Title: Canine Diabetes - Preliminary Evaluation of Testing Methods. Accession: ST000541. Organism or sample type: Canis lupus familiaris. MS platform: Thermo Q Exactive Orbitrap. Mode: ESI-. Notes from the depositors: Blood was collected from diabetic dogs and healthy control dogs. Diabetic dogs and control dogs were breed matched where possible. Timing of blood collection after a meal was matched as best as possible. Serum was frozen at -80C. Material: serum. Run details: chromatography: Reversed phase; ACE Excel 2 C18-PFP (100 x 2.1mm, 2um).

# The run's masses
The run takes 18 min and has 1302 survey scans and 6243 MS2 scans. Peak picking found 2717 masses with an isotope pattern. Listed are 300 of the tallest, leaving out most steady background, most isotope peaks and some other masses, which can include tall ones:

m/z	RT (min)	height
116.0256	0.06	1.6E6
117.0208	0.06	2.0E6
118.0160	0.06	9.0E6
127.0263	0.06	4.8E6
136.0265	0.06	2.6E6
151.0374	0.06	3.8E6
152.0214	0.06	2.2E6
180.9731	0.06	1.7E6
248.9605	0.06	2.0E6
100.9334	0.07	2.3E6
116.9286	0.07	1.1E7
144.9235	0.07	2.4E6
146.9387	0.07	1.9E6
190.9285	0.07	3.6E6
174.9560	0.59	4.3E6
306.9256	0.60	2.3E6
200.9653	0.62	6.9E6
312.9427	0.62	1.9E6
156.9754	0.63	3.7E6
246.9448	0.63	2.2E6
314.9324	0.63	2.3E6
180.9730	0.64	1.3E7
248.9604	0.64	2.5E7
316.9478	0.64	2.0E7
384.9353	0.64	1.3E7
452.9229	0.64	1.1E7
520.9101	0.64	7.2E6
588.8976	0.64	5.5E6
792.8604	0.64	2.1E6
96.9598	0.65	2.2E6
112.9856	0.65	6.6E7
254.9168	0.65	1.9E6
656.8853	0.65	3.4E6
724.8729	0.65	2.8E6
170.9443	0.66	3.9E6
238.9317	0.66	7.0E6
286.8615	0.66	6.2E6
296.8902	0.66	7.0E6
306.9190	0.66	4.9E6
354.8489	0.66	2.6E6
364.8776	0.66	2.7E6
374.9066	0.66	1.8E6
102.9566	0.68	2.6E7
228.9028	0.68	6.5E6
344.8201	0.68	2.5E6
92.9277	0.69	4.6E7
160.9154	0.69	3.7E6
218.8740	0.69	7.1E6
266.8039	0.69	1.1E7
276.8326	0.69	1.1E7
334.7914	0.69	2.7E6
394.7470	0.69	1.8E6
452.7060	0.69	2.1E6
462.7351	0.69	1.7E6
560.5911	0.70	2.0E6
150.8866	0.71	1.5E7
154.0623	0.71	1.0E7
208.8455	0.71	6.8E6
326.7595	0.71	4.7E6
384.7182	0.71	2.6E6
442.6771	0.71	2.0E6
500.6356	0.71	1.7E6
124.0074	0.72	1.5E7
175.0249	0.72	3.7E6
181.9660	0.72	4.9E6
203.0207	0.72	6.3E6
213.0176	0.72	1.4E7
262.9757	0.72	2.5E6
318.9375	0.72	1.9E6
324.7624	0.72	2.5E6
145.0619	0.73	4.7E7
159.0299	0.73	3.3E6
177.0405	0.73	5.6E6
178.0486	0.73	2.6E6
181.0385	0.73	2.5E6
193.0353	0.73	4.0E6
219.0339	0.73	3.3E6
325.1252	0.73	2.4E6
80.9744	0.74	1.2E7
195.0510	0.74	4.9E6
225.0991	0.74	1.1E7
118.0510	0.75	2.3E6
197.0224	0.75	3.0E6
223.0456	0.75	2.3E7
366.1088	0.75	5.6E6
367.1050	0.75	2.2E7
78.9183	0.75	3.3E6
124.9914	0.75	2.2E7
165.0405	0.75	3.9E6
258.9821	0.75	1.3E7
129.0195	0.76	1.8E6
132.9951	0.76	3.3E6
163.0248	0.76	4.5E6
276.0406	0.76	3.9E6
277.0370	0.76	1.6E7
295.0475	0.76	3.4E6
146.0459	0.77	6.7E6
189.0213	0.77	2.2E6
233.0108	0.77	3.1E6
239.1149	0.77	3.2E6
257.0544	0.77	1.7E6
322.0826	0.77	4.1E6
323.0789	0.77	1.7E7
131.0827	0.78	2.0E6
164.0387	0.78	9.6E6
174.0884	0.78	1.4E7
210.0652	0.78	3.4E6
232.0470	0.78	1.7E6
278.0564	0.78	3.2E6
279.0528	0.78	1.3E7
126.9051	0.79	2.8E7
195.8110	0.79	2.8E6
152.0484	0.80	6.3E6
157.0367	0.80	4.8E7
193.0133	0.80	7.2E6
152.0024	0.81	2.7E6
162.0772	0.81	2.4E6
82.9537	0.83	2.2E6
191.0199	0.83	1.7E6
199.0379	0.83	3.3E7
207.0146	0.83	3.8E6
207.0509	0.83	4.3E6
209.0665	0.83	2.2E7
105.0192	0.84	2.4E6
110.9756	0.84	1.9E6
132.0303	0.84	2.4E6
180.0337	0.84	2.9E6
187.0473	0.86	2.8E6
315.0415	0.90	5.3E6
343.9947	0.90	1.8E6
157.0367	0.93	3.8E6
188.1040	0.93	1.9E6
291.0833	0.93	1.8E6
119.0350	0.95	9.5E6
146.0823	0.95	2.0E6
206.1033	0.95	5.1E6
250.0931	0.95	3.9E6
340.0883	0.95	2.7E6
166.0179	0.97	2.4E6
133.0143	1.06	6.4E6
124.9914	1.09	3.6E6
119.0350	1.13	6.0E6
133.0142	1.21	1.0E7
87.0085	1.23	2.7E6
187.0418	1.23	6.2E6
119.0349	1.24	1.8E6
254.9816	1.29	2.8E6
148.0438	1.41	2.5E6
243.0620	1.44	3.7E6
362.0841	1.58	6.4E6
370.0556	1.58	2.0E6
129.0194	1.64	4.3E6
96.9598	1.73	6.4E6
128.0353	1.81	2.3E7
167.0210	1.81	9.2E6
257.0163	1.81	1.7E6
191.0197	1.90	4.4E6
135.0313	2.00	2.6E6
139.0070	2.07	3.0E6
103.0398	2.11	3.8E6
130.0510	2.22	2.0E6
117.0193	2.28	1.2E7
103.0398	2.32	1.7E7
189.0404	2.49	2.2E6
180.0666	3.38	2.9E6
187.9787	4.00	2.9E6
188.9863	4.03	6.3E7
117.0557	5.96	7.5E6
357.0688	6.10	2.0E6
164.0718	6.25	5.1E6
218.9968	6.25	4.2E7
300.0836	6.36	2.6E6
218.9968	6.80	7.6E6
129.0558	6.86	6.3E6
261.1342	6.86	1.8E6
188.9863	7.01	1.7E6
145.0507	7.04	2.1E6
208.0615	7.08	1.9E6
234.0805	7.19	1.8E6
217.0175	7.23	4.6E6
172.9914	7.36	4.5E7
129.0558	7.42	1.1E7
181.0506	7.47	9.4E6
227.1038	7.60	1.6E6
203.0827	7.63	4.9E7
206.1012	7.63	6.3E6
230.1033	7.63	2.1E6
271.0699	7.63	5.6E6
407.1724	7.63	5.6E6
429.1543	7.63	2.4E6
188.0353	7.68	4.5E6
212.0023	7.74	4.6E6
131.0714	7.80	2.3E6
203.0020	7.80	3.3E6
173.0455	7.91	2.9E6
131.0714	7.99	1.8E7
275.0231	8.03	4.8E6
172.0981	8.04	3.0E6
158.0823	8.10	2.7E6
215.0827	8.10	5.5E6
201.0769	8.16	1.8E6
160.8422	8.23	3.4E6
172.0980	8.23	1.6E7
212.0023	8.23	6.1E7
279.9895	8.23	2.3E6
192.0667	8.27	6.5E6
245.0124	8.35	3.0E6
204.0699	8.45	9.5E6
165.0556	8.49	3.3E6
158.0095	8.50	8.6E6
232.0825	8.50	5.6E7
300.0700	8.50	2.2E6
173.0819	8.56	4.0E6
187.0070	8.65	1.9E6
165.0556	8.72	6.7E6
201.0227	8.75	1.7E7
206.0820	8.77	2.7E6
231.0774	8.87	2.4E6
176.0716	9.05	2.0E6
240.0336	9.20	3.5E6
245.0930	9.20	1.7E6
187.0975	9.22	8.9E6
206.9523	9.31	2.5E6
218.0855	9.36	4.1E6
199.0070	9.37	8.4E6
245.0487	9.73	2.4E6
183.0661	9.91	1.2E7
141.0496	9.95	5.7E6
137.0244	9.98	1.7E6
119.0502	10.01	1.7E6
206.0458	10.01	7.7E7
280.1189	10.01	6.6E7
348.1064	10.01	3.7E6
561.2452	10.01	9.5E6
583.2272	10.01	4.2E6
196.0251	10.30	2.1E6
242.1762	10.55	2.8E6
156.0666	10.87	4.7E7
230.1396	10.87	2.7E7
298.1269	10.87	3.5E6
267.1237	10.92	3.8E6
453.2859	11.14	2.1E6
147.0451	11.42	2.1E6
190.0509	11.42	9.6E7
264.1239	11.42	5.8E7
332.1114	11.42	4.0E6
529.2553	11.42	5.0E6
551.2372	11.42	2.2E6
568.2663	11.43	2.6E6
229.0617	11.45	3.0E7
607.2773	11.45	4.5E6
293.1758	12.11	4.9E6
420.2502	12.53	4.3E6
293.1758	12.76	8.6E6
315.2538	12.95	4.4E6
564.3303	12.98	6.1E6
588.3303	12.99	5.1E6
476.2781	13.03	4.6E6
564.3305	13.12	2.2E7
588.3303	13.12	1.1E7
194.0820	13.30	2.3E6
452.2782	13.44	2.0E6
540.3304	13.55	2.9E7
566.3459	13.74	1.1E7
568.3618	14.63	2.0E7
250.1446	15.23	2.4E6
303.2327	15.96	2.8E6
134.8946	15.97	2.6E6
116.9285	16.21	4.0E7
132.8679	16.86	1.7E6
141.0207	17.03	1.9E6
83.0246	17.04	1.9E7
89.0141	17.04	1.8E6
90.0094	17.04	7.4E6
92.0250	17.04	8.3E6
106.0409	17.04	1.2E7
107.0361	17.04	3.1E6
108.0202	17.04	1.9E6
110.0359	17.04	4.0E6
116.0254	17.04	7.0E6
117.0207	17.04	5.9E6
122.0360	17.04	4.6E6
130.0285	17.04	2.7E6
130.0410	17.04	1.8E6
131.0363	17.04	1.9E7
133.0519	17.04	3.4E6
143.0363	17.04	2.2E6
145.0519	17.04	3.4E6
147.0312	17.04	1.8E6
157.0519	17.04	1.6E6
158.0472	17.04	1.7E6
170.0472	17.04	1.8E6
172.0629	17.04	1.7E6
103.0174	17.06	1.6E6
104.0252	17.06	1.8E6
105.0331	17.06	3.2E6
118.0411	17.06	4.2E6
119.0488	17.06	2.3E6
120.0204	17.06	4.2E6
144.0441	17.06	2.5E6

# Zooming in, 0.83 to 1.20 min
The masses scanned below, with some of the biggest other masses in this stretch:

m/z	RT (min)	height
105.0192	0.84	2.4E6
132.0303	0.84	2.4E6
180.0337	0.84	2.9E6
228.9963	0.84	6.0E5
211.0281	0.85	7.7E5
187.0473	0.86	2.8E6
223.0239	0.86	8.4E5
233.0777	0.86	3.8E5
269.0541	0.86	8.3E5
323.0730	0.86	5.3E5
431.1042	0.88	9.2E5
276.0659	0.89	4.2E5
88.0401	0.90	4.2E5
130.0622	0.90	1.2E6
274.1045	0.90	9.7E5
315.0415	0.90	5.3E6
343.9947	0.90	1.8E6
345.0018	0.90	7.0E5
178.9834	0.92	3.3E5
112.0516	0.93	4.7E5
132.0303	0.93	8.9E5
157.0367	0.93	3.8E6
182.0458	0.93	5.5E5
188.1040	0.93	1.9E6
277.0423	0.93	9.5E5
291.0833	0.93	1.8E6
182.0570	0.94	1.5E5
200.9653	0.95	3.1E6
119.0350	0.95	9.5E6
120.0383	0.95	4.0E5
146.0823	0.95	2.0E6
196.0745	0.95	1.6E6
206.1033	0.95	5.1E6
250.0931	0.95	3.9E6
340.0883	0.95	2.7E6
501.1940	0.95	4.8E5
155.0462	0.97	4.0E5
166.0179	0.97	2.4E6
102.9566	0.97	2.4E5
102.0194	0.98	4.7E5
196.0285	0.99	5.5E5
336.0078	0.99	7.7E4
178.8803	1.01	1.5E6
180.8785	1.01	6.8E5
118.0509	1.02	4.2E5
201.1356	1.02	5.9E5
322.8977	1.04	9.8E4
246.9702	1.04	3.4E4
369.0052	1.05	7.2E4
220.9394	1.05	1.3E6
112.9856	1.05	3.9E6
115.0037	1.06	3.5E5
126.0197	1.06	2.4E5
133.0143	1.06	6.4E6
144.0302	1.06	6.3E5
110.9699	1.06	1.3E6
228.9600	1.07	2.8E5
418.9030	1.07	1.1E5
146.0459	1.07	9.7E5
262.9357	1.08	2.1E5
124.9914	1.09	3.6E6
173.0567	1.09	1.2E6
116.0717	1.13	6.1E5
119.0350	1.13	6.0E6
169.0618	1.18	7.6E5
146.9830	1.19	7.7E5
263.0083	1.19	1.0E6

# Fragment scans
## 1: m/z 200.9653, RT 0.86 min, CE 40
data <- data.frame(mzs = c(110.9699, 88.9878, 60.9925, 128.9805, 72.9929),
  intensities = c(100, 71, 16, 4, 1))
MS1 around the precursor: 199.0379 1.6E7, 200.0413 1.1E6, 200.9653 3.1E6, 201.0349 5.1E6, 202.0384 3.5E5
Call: Reads as inorganic or metal-containing ion. The spectrum may be mixed.

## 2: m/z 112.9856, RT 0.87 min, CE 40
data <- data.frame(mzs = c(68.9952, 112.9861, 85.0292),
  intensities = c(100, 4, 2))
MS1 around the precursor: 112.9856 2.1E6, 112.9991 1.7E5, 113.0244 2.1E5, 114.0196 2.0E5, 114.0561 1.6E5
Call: [M-H]- of C2HF3O2, probably Trifluoroacetic acid, O=C(O)C(F)(F)F. Likely class: Carboxylic acids and derivatives.
Peak formulas, by exact mass:
68.9952 CF3- (loss of CO2)
112.9861 precursor
Structure candidates for C2HF3O2 [M-H]-, most likely first:
Trifluoroacetic acid, O=C(O)C(F)(F)F, p=82%
other, p=18%

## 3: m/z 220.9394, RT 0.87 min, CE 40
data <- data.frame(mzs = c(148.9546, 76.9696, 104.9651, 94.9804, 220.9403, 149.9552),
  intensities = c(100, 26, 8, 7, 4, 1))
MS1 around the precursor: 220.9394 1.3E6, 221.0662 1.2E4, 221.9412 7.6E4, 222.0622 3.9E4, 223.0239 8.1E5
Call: Reads as inorganic or metal-containing ion.

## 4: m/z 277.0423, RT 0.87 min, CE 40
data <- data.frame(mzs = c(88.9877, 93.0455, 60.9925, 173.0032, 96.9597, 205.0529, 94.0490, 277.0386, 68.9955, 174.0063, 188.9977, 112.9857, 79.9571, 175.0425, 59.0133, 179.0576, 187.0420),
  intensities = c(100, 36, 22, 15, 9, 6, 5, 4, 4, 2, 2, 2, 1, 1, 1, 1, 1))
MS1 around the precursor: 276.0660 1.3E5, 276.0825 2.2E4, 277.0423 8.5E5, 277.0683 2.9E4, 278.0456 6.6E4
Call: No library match. Ranked ion formulas (unconfirmed): C7H9N4O8-, score 0.51. If right, neutral C7H10N4O8, [M-H]-. Under C7H9N4O8-: fragment formulas: 93.0455 C5H5N2-, 88.9877 C2HO4-, 60.9925 CHO3-.

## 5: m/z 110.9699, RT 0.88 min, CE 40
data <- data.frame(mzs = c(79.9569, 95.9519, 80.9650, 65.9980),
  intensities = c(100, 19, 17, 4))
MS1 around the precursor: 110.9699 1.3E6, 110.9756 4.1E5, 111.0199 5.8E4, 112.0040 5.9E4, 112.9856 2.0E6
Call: Reads as inorganic or metal-containing ion.

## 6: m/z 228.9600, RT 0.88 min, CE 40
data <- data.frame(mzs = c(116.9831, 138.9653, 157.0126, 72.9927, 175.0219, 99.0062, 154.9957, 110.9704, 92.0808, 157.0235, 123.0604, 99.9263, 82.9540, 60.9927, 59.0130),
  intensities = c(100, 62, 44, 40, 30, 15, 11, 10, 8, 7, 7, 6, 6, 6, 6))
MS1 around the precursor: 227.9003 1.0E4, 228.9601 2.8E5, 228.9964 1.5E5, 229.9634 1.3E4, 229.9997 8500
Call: Reads as inorganic or metal-containing ion. This scan alone may not settle the call.

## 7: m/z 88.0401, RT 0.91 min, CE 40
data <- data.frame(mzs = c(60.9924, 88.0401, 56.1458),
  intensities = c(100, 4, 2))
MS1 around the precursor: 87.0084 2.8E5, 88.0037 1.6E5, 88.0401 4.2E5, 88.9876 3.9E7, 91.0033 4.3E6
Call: The ion is C3H6NO2-. May be an in-source fragment. Much of the strong signal is not assigned to this ion.

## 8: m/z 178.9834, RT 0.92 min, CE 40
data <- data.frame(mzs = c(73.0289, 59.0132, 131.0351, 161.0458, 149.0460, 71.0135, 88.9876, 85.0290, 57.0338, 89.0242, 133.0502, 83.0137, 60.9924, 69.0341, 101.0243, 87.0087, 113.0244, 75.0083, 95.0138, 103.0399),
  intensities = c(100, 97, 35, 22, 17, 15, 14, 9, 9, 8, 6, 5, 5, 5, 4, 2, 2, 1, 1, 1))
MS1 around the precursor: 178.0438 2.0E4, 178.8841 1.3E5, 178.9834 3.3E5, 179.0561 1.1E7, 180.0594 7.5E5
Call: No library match. No confident formula. The spectrum may be mixed.

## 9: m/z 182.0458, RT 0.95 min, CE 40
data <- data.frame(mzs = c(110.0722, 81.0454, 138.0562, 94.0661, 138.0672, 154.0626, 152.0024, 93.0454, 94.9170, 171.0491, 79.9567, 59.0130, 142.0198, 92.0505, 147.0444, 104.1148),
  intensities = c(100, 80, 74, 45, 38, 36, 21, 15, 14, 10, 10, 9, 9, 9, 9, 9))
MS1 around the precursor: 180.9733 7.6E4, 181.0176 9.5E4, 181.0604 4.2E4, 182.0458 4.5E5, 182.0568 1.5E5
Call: Ion formula probably C8H8NO4-. Much of the strong signal is not assigned to this ion.

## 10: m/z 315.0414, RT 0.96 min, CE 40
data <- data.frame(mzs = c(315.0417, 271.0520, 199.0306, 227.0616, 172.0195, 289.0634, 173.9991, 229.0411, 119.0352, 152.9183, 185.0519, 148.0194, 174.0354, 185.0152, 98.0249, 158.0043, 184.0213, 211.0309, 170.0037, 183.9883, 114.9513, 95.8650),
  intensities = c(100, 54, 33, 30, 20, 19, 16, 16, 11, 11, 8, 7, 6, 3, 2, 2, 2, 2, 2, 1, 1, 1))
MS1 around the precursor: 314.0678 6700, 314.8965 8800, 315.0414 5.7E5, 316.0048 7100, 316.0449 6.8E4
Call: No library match. No confident formula. Neutral losses: CO2 to 271.0520, C3H2O3 to 229.0411.

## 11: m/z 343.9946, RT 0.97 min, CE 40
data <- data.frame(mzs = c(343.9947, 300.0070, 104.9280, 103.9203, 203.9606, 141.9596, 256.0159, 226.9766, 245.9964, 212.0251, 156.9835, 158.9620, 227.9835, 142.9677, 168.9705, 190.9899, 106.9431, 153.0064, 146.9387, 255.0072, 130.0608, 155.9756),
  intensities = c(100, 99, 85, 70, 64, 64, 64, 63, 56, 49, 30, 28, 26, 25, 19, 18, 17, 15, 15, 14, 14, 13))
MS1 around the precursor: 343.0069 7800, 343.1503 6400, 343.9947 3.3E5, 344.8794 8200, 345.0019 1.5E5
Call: Reads as inorganic or metal-containing ion.

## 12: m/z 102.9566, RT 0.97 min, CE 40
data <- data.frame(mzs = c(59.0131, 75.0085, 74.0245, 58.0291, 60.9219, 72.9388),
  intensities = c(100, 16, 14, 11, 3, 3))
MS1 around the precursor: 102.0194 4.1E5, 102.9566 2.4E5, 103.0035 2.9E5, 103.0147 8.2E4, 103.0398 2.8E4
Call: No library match. No confident formula. The spectrum may be mixed.

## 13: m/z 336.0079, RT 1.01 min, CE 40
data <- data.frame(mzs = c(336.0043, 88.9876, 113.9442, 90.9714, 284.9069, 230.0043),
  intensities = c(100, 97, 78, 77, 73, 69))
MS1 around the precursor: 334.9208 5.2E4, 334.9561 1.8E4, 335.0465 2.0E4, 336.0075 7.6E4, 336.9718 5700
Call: Reads as inorganic or metal-containing ion.

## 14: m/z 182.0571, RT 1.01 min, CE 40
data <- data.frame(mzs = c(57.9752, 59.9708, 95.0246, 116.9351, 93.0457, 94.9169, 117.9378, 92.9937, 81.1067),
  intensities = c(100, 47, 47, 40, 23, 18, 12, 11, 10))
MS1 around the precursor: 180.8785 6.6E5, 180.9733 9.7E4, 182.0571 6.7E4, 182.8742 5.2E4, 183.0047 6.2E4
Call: The ion is C7H8N3O3-. This scan alone may not settle the call. Much of the strong signal is not assigned to this ion.

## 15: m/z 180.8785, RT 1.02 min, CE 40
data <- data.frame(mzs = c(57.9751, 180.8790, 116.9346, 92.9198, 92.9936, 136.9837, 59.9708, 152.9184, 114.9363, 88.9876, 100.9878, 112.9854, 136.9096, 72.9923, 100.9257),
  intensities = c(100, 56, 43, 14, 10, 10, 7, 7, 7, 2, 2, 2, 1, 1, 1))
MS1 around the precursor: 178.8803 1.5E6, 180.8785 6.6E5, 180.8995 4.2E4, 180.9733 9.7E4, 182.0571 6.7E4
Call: Reads as inorganic or metal-containing ion.

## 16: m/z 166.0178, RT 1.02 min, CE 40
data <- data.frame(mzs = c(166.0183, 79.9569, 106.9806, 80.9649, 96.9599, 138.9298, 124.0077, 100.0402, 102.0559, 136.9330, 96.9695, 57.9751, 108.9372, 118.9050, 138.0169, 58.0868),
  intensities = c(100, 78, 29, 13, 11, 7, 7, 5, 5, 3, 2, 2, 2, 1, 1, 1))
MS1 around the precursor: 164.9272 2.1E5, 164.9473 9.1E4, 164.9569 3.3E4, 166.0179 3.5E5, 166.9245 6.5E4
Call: [M-H]- of C4H9NO4S; best candidate, uncertain: N-Acetyltaurine, CC(=O)NCCS(=O)(=O)O. Likely class: Organic sulfonic acids and derivatives.
Peak formulas, by exact mass:
80.9649 HO3S- (loss of C4H7NO)
96.9599 HO4S- (loss of C4H7N)
100.0402 C4H6NO2- (loss of H2O2S)
102.0559 C4H8NO2- (loss of O2S)
106.9806 C2H3O3S- (loss of C2H5NO)
124.0077 C2H6NO3S- (loss of C2H2O)
166.0183 precursor
Structure candidates for C4H9NO4S [M-H]-, most likely first:
N-Acetyltaurine, CC(=O)NCCS(=O)(=O)O, p=70%
other, p=30%

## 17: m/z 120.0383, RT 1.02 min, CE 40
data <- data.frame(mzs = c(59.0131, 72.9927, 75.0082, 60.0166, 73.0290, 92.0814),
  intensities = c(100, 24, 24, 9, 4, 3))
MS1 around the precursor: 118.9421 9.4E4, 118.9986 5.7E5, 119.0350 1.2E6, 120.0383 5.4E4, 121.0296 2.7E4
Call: Tentatively 4-Deoxythreonic acid, CC(O)C(O)C(=O)O or a related isomer (C4H8O4, [M-H]-). Likely class: Organooxygen compounds. What was isolated is the M+1 isotope of that ion.

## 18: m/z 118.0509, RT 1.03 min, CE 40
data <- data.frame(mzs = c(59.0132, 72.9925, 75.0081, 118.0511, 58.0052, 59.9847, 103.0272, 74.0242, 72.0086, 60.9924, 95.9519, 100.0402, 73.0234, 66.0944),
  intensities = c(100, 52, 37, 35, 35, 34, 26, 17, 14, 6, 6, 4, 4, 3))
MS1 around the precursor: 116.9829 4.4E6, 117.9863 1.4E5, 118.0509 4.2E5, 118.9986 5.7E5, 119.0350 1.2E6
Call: Likely formula C4H9NO3 ([M-H]-, ion C4H8NO3-).
Peak formulas, by exact mass:
59.0132 C2H3O2- (loss of C2H5NO)
60.9924 CHO3- (loss of C3H7N)
72.0086 C2H2NO2- (loss of C2H6O)
72.9925 C2HO3- (loss of C2H7N)
74.0242 C2H4NO2- (loss of C2H4O)
75.0081 C2H3O3- (loss of C2H5N)
100.0402 C4H6NO2- (loss of H2O)
118.0511 precursor

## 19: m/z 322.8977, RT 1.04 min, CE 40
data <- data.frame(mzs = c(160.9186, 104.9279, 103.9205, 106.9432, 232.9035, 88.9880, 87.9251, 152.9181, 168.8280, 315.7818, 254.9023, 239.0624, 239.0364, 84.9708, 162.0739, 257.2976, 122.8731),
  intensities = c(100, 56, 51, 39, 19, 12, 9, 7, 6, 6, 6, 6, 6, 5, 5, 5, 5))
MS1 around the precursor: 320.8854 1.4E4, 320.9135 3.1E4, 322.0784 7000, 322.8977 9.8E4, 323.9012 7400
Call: Reads as inorganic or metal-containing ion.

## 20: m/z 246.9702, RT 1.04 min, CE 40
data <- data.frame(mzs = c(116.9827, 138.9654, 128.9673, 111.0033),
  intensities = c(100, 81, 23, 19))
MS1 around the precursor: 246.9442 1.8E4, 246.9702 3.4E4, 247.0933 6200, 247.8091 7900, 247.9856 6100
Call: Reads as inorganic or metal-containing ion. This scan alone may not settle the call.

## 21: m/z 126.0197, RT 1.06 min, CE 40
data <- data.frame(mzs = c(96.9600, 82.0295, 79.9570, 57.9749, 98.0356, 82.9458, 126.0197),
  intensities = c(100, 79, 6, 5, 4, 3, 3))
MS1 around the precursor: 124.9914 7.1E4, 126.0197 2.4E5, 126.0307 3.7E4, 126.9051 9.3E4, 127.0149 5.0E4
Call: Likely formula C5H5NO3 ([M-H]-, ion C5H4NO3-).

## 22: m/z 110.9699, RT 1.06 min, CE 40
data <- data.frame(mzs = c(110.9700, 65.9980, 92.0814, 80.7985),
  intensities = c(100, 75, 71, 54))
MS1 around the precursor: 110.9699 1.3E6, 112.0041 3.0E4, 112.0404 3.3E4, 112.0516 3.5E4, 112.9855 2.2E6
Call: Reads as inorganic or metal-containing ion. This scan alone may not settle the call.

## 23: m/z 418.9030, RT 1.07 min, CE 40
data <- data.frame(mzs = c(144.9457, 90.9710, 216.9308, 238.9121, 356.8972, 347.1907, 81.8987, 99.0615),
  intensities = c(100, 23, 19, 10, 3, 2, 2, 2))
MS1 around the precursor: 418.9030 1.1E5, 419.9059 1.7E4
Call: Reads as inorganic or metal-containing ion.

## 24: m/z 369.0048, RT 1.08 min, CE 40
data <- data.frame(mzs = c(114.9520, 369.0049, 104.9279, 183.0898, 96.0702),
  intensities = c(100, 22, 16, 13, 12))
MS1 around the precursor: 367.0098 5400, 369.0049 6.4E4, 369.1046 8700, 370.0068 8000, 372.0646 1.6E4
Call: Reads as inorganic or metal-containing ion.

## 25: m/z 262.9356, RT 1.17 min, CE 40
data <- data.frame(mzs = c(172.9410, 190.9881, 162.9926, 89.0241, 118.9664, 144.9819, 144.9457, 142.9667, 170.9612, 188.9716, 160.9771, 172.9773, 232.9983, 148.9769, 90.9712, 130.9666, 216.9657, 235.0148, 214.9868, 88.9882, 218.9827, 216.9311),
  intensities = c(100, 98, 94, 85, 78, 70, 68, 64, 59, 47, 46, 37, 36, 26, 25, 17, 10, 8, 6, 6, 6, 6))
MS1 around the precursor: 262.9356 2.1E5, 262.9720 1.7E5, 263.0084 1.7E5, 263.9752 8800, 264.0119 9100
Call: Reads as inorganic or metal-containing ion. The spectrum may be mixed.

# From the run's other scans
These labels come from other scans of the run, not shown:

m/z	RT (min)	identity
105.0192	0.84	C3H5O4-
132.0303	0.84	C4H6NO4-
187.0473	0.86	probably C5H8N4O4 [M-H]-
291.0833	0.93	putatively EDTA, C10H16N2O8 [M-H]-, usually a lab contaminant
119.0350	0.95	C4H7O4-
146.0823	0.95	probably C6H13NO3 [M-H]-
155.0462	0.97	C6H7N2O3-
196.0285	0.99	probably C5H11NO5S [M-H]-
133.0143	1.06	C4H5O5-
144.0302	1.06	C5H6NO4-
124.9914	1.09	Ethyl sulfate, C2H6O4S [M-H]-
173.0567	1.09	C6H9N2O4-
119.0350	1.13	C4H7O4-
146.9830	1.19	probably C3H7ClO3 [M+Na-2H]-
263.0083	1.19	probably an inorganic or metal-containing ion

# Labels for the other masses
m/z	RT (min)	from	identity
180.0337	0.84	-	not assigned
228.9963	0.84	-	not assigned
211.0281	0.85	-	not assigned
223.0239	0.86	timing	probably [M+Cl]- of the molecule that gives 187.0473 (C5H8N4O4)
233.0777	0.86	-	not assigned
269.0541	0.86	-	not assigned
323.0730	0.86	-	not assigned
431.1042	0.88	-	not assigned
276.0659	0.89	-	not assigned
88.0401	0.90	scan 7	probably C3H6NO2- (the spectrum may be mixed)
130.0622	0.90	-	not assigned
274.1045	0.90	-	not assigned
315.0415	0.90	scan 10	not assigned
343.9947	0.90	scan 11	probably an inorganic or metal-containing ion
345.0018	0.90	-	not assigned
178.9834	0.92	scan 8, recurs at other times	not assigned (perhaps background, or a peak's tail)
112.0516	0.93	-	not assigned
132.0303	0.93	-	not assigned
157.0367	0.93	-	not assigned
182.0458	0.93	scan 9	tentatively C8H8NO4- (the spectrum may be mixed)
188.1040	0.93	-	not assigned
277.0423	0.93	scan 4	not assigned
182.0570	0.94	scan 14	probably C7H8N3O3- (the spectrum may be mixed)
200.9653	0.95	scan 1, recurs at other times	probably an inorganic or metal-containing ion (perhaps background, or a peak's tail)
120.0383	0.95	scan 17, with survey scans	probably an isotope peak of 119.0350
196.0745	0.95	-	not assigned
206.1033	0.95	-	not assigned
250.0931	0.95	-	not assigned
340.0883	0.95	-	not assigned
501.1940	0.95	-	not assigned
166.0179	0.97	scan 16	tentatively N-Acetyltaurine, C4H9NO4S [M-H]-
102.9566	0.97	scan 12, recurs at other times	not assigned (perhaps background, or a peak's tail)
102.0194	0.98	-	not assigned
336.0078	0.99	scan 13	probably an inorganic or metal-containing ion
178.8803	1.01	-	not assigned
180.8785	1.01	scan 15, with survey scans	probably an isotope peak of 178.8803
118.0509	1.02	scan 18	probably C4H9NO3 [M-H]-
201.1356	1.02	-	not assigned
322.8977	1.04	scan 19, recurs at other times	probably an inorganic or metal-containing ion (perhaps background, or a peak's tail)
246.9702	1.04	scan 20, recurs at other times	probably an inorganic or metal-containing ion (perhaps background, or a peak's tail)
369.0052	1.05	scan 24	probably an inorganic or metal-containing ion
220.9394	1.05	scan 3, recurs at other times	probably an inorganic or metal-containing ion (perhaps background, or a peak's tail)
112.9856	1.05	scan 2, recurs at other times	likely Trifluoroacetic acid, C2HF3O2 [M-H]-, usually a lab contaminant (perhaps background, or a peak's tail)
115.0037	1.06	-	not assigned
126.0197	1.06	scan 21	probably C5H5NO3 [M-H]-
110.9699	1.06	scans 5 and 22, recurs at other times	probably an inorganic or metal-containing ion (perhaps background, or a peak's tail)
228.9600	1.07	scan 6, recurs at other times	probably an inorganic or metal-containing ion (perhaps background, or a peak's tail)
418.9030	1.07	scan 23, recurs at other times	probably an inorganic or metal-containing ion (perhaps background, or a peak's tail)
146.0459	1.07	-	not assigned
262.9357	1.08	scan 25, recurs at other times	probably an inorganic or metal-containing ion (perhaps background, or a peak's tail)
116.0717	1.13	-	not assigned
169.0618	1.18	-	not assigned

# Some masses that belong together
- At 0.86 min, 2 masses probably come from one molecule, C5H8N4O4: 187.0473 [M-H]- and 223.0239 [M+Cl]-.